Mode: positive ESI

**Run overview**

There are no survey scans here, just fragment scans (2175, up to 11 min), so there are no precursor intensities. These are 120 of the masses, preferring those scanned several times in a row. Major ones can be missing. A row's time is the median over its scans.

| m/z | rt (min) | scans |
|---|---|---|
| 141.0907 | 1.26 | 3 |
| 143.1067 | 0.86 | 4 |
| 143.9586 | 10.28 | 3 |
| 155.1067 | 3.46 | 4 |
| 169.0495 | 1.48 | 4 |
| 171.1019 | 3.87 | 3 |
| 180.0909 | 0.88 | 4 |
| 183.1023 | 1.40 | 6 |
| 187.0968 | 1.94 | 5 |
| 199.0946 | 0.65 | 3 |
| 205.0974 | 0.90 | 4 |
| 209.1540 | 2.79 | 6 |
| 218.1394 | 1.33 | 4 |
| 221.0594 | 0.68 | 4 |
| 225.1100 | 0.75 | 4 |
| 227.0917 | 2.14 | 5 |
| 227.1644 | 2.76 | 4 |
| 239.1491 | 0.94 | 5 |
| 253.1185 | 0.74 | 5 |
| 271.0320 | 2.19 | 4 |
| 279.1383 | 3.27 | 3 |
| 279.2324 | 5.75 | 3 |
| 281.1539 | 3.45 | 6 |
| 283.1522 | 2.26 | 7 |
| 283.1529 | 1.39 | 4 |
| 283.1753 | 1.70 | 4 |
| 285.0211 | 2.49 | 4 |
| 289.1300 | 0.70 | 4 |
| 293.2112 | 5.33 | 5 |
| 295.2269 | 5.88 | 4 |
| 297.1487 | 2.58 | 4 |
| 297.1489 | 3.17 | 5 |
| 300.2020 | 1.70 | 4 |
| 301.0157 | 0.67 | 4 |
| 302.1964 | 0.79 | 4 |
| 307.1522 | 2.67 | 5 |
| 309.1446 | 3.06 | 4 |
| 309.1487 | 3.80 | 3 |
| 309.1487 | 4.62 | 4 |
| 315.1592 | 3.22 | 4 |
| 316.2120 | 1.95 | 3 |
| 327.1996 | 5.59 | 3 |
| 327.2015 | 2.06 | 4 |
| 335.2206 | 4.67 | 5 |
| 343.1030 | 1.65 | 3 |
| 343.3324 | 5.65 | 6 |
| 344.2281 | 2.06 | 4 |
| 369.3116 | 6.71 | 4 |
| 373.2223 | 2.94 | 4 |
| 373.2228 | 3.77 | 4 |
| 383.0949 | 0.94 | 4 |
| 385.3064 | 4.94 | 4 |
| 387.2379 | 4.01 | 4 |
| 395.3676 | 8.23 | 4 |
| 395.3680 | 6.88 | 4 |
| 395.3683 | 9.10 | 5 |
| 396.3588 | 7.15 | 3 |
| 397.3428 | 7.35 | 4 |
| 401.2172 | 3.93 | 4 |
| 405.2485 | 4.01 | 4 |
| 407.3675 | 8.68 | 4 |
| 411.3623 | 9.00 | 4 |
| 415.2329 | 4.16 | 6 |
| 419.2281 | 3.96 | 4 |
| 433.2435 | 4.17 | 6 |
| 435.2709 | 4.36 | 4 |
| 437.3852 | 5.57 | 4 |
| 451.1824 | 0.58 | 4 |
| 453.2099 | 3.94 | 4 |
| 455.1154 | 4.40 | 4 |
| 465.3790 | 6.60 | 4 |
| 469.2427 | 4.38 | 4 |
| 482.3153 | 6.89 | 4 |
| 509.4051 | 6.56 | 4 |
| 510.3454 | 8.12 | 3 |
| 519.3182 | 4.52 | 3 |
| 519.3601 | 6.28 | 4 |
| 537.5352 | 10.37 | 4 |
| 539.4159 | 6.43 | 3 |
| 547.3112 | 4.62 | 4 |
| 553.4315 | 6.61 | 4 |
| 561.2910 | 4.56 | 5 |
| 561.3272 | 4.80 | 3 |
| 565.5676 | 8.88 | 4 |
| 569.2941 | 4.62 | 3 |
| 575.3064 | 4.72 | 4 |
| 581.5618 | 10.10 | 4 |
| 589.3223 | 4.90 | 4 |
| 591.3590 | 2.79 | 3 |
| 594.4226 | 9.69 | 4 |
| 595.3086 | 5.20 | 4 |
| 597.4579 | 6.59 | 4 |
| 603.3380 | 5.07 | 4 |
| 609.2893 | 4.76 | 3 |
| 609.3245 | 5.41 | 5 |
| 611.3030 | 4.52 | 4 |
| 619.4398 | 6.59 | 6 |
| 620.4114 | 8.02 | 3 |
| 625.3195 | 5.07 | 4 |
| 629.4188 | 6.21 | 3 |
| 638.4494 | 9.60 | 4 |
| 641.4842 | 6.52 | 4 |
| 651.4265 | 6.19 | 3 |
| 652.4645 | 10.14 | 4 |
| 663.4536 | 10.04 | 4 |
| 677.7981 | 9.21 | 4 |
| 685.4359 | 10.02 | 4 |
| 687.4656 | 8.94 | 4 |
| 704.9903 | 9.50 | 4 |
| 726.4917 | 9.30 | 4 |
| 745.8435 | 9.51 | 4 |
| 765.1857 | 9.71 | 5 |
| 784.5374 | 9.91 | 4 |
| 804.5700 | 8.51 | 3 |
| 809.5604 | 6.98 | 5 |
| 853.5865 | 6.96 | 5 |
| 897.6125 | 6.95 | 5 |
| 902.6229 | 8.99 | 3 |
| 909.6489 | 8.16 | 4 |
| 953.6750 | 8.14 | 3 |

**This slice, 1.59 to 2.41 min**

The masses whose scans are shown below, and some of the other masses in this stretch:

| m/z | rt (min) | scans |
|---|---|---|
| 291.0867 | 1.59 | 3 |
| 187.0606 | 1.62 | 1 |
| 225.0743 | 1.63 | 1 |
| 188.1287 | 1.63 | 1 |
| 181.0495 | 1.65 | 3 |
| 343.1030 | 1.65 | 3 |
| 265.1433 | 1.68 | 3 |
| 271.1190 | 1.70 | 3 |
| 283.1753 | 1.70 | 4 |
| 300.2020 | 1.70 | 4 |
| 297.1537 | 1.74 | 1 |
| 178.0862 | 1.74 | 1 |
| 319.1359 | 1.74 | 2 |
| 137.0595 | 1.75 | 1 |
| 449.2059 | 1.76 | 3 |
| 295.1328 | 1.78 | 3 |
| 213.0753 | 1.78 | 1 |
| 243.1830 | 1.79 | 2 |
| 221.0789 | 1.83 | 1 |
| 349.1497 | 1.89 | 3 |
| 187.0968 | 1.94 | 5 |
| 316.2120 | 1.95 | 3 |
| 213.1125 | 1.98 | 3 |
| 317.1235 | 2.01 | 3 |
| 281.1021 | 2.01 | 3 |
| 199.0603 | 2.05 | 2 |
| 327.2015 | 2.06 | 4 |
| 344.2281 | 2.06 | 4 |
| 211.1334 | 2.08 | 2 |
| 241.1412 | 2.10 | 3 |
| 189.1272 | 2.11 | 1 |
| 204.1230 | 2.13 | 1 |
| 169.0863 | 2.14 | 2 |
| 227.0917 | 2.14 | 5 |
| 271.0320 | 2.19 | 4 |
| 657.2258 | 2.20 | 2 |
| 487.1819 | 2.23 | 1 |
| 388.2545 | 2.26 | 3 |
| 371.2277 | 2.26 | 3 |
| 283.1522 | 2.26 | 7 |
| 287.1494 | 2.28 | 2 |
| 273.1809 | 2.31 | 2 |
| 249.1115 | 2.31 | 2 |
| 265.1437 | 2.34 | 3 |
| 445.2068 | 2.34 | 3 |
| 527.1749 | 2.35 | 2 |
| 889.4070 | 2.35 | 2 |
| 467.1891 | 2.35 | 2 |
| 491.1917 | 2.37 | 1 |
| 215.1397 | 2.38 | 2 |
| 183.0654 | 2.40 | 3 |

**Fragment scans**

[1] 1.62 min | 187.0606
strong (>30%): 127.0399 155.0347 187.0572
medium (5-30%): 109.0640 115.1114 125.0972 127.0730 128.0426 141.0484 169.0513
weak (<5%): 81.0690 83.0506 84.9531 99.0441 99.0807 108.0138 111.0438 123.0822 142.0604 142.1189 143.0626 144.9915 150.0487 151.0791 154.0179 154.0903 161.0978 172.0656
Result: C8H11O5+; most likely C8H10O5 as [M+H]+. No structure assigned. (p = 0.83).
Peak assignments: 99.0807 C6H11O+ (C2O4 lost); 109.0640 C7H9O+ (CH2O4 lost); 127.0399 C6H7O3+ (C2H4O2 lost); 155.0347 C7H7O4+ (CH4O lost)

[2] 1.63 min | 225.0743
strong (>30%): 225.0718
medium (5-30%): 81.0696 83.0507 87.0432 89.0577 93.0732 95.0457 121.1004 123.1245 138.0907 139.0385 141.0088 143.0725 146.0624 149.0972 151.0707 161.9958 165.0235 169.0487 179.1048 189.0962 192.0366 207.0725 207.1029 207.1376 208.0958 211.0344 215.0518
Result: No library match. Formula: undetermined. Small ions: 81.0696 C6H9+.

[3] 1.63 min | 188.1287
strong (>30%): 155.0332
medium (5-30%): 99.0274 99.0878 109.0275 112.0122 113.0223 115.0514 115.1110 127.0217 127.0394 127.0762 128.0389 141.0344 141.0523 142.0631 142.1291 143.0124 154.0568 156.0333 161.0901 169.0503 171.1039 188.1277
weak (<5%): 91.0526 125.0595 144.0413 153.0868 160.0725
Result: Ion formula C9H18NO3+; adduct and structure open. A better scan would help confirm this. Much of the strong signal is not assigned to this ion.

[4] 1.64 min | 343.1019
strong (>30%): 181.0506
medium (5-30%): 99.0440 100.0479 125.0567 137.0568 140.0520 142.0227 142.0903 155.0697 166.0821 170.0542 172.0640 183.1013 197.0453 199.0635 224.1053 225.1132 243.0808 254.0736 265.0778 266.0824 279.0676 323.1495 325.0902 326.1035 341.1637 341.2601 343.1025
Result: Ion formula probably C15H19O9+. A better scan would help confirm this. (p = 0.85).
Peak assignments: 99.0440 C5H7O2+; 155.0697 C8H11O3+ (C7H8O6 lost); 181.0506 C9H9O4+ (C6H10O5 lost); 183.1013 C10H15O3+ (C5H4O6 lost); 197.0453 C9H9O5+ (C6H10O4 lost); 225.1132 C12H17O4+ (C3H2O5 lost); 343.1025 precursor

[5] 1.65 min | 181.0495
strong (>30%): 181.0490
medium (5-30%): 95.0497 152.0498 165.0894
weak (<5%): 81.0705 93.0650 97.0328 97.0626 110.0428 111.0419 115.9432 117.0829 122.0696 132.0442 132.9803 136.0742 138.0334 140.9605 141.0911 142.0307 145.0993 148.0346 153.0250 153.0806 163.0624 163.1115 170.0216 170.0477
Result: C9H9O4+; most likely C9H8O4 as [M+H]+. No structure assigned.

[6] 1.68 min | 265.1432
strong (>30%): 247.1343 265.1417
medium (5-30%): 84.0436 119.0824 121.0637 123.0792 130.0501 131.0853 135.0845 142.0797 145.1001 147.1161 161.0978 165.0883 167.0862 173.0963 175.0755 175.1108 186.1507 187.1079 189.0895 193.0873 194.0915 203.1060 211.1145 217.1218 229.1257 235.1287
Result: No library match. Formula: undetermined. Small ions: 131.0853 C10H11+.

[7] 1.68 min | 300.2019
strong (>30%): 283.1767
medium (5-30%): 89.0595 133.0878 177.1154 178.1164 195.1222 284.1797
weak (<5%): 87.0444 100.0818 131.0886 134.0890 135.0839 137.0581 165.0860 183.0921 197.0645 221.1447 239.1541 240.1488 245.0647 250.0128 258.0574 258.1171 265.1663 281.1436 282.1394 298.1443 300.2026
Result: Ion formula probably C12H30NO7+. A better scan would help confirm this.

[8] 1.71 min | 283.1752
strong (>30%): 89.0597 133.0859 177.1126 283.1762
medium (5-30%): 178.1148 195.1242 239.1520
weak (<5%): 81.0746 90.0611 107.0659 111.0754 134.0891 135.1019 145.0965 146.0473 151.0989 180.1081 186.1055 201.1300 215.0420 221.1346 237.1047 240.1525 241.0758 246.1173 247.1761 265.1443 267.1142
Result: Putatively Hexaethylene glycol (C12H26O7, [M+H]+): OCCOCCOCCOCCOCCOCCO. Class: Organic oxygen compounds / Organooxygen compounds.
Peak assignments: 89.0597 C4H9O2+ (*CCOCCO); 283.1762 precursor

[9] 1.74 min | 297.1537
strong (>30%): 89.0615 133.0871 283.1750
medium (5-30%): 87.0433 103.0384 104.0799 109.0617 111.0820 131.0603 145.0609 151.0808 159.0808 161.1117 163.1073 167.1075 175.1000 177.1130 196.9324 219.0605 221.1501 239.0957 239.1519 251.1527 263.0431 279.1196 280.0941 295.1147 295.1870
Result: Ion formula probably C12H25O8+. A better scan would help confirm this. Much of the strong signal is not assigned to this ion.

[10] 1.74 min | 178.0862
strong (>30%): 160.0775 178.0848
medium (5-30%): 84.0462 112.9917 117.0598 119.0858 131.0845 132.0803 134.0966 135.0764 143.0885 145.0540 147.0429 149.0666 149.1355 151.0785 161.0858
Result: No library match. Formula: undetermined. Mass differences fit CH5N to 147.0429, CO2 to 134.0966, CH2O2 to 132.0803. Small ions: 134.0966 C9H12N+, 119.0858 C9H11+.

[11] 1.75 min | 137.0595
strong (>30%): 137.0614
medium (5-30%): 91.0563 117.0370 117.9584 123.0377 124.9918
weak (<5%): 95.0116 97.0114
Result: Ion formula C8H9O2+; adduct and structure open. A better scan would help confirm this.

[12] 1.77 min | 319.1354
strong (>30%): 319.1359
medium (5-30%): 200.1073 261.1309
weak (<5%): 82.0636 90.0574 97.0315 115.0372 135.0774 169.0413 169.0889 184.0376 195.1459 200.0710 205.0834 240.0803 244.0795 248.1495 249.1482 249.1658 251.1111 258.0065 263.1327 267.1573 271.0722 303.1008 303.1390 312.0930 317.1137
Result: Ion formula probably C12H24NaO8+. A better scan would help confirm this.

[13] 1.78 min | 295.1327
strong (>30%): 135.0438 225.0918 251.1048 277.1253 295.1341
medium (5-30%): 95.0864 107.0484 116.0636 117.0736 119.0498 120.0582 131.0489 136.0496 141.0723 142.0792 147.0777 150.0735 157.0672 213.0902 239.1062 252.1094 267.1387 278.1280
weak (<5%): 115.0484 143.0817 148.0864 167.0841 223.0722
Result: Ion formula C19H19O3+; adduct and structure open. A better scan would help confirm this. (p = 0.91).
Peak assignments: 95.0864 C7H11+; 107.0484 C7H7O+ (C12H12O2 lost); 119.0498 C8H7O+ (C11H12O2 lost); 131.0489 C9H7O+ (C10H12O2 lost); 135.0438 C8H7O2+ (C11H12O lost); 225.0918 C15H13O2+ (C4H6O lost); 239.1062 C16H15O2+ (C3H4O lost); 267.1387 C18H19O2+ (CO lost); 295.1341 precursor

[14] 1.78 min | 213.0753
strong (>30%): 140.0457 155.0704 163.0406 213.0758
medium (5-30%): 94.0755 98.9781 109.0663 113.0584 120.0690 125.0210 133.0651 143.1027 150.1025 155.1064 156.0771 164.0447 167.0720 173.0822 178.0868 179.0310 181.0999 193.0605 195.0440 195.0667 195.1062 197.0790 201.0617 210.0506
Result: Ion formula probably C10H13O5+.

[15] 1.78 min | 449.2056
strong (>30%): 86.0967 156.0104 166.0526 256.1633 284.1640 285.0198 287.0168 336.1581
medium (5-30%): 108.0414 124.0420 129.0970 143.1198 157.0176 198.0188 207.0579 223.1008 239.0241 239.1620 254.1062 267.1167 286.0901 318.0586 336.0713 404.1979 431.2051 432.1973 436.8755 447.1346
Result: C18H33N4O7S+; most likely C18H32N4O7S as [M+H]+. No structure assigned. (p = 0.82). Class: Polypeptides. A better scan would help confirm this.
Peak assignments: 86.0967 C5H12N+; 124.0420 C3H10NO2S+; 156.0104 C4H4N4OS+•; 254.1062 C9H20NO5S+ (C9H13N3O2 lost); 267.1167 C13H19N2O2S+ (C5H14N2O5 lost); 284.1640 C10H26N3O4S+ (C8H7NO3 lost); 286.0901 C16H16NO2S+; 336.1581 C13H26N3O5S+ (C5H7NO2 lost)

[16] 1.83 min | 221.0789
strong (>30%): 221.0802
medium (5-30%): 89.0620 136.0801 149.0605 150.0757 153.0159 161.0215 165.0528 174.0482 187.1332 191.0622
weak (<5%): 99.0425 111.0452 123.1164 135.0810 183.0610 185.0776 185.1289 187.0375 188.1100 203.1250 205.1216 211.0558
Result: Ion formula probably C10H14NaO4+. A better scan would help confirm this.

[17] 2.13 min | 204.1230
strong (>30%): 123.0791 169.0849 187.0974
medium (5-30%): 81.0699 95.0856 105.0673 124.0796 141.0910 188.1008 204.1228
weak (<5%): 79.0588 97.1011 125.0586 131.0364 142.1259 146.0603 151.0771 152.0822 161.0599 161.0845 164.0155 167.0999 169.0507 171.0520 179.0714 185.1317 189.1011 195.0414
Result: C9H18NO4+; most likely C9H14O4 as [M+NH4]+. No structure assigned. A better scan would help confirm this. (p = 0.91).
Candidates for C9H14O4 [M+NH4]+, with the chance of each: 5-(2-Methylpropyl)tetrahydro-2-oxo-3-furancarboxylic acid, CC(C)CC1CC(C(=O)O)C(=O)O1: 11%; 5-Butyltetrahydro-2-oxo-3-furancarboxylic acid, CCCCC1CC(C(=O)O)C(=O)O1: 4%; 3-(Carboxymethyl)-2,2-dimethylcyclobutanecarboxylic acid, CC1(C)C(CC(=O)O)CC1C(=O)O: 3%; 4-butyl-5-oxooxolane-2-carboxylic acid, CCCCC1CC(C(=O)O)OC1=O: 3%; other: 79%
Peak assignments: 81.0699 C6H9+ (C3H9NO4 lost); 95.0856 C7H11+ (C2H7NO4 lost); 141.0910 C8H13O2+ (CH5NO2 lost); 187.0974 C9H15O4+ (NH3 lost); 204.1228 precursor

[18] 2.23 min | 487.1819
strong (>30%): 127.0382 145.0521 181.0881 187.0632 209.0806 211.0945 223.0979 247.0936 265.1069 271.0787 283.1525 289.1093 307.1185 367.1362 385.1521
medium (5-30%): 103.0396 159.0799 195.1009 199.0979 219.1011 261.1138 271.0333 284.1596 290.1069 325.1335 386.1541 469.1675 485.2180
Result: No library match. Formula: undetermined. Mass differences fit C6H12O6 to 307.1185.

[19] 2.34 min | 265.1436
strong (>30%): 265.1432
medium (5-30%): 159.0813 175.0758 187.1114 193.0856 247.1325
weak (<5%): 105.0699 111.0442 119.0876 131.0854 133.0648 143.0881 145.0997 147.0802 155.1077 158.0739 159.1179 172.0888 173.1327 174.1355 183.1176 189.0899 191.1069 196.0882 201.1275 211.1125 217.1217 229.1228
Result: Ion formula C15H21O4+; adduct and structure open. (p = 1.00).
Peak assignments: 105.0699 C8H9+ (C7H12O4 lost); 111.0442 C6H7O2+ (C9H14O2 lost); 131.0854 C10H11+ (C5H10O4 lost); 133.0648 C9H9O+ (C6H12O3 lost); 147.0802 C10H11O+ (C5H10O3 lost); 155.1077 C9H15O2+ (C6H6O2 lost); 159.0813 C11H11O+ (C4H10O3 lost); 159.1179 C12H15+ (C3H6O4 lost); 172.0888 C12H12O+•; 173.1327 C13H17+ (C2H4O4 lost); 175.0758 C11H11O2+ (C4H10O2 lost); 183.1176 C14H15+; 187.1114 C13H15O+ (C2H6O3 lost); 191.1069 C12H15O2+ (C3H6O2 lost); 193.0856 C11H13O3+ (C4H8O lost); 196.0882 C14H12O+•; 201.1275 C14H17O+ (CH2O2 + H2O lost); 211.1125 C15H15O+ (3 H2O lost); 217.1217 C14H17O2+ (CH4O2 lost); 229.1228 C15H17O2+ (2 H2O lost); 247.1325 C15H19O3+ (H2O lost); 265.1432 precursor

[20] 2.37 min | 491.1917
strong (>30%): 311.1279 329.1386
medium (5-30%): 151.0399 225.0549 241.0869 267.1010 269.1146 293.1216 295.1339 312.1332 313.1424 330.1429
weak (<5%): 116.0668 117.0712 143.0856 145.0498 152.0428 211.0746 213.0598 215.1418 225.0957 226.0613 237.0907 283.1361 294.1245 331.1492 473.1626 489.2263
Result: C25H31O10+; most likely C25H30O10 as [M+H]+. No structure assigned. (p = 0.80).
Peak assignments: 151.0399 C8H7O3+; 211.0746 C14H11O2+; 225.0549 C14H9O3+; 241.0869 C15H13O3+; 267.1010 C17H15O3+; 295.1339 C19H19O3+ (C6H12O7 lost); 311.1279 C19H19O4+ (C6H12O6 lost); 329.1386 C19H21O5+ (C6H10O5 lost)

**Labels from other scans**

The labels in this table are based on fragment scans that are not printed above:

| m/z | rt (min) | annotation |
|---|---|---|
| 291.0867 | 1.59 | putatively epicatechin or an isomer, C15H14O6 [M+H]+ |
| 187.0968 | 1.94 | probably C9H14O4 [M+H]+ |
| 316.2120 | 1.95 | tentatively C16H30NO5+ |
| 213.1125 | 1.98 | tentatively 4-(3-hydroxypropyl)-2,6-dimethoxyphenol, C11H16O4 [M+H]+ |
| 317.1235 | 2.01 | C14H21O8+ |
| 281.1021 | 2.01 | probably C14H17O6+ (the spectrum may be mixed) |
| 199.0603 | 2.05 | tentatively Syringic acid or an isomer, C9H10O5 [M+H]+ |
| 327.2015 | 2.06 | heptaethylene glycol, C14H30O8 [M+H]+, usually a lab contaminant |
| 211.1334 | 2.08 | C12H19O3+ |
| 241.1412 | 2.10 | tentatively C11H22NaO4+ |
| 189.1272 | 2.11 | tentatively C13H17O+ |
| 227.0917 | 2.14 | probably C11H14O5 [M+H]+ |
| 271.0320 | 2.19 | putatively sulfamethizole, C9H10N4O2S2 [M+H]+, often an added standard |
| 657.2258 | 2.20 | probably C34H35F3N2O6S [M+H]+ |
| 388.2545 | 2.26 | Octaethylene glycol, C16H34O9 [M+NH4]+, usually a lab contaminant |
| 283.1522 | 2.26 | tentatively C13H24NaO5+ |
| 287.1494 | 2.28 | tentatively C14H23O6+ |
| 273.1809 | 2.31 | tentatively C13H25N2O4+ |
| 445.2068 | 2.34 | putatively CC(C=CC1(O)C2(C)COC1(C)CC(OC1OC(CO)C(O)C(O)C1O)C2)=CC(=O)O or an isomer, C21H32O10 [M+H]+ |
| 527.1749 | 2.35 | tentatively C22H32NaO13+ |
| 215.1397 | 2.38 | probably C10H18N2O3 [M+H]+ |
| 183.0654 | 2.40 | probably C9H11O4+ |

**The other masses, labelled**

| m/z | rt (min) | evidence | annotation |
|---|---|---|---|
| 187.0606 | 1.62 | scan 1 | probably C8H10O5 [M+H]+ |
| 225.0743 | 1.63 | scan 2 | not assigned |
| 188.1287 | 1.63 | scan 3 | probably C9H18NO3+ (the spectrum may be mixed) |
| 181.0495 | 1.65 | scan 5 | probably C9H8O4 [M+H]+ |
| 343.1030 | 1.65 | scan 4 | tentatively C15H19O9+ |
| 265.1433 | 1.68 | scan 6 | not assigned |
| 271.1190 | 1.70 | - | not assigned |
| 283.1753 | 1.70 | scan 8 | putatively Hexaethylene glycol, C12H26O7 [M+H]+, usually a lab contaminant |
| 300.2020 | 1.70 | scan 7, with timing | probably [M+NH4]+ of the molecule that gives 283.1753 (putatively Hexaethylene glycol), usually a lab contaminant |
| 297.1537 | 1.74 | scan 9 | tentatively C12H25O8+ (the spectrum may be mixed) |
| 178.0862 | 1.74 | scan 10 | not assigned |
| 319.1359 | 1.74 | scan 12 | tentatively C12H24NaO8+ |
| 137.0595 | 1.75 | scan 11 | probably C8H9O2+ |
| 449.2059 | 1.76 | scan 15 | probably C18H32N4O7S [M+H]+ |
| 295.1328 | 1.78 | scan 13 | probably C19H19O3+ |
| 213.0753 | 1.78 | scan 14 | tentatively C10H13O5+ |
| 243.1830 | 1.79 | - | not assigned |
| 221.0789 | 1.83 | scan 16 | tentatively C10H14NaO4+ |
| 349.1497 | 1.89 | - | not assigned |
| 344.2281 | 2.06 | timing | probably [M+NH4]+ of the molecule that gives 327.2015 (heptaethylene glycol), usually a lab contaminant |
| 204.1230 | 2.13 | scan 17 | probably C9H14O4 [M+NH4]+ |
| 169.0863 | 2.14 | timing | probably [M+H-H2O]+ of the molecule that gives 204.1230 (C9H14O4) |
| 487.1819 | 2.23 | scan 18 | not assigned |
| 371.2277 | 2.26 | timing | probably [M+H]+ of the molecule that gives 388.2545 (Octaethylene glycol), usually a lab contaminant |
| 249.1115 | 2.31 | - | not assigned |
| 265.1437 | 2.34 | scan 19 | C15H21O4+ |
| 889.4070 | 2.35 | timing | probably [2M+H]+ of the molecule that gives 445.2068 (C21H32O10) |
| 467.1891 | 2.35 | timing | probably [M+Na]+ of the molecule that gives 445.2068 (C21H32O10) |
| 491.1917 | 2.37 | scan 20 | probably C25H30O10 [M+H]+ |

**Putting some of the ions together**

- At 1.70 min, 2 masses probably come from one molecule, putatively Hexaethylene glycol (C12H26O7), usually a lab contaminant: 283.1753 [M+H]+ and 300.2020 [M+NH4]+.
- At 2.06 min, 2 masses probably come from one molecule, heptaethylene glycol (C14H30O8), usually a lab contaminant: 327.2015 [M+H]+ and 344.2281 [M+NH4]+.
- At 2.13 min, 2 masses probably come from one molecule, C9H14O4: 204.1230 [M+NH4]+ and 169.0863 [M+H-H2O]+.
- At 2.26 min, 2 masses probably come from one molecule, Octaethylene glycol (C16H34O9), usually a lab contaminant: 388.2545 [M+NH4]+ and 371.2277 [M+H]+.
- At 2.34 min, 3 masses probably come from one molecule, putatively CC(C=CC1(O)C2(C)COC1(C)CC(OC1OC(CO)C(O)C(O)C1O)C2)=CC(=O)O or an isomer (C21H32O10): 445.2068 [M+H]+, 467.1891 [M+Na]+ and 889.4070 [2M+H]+.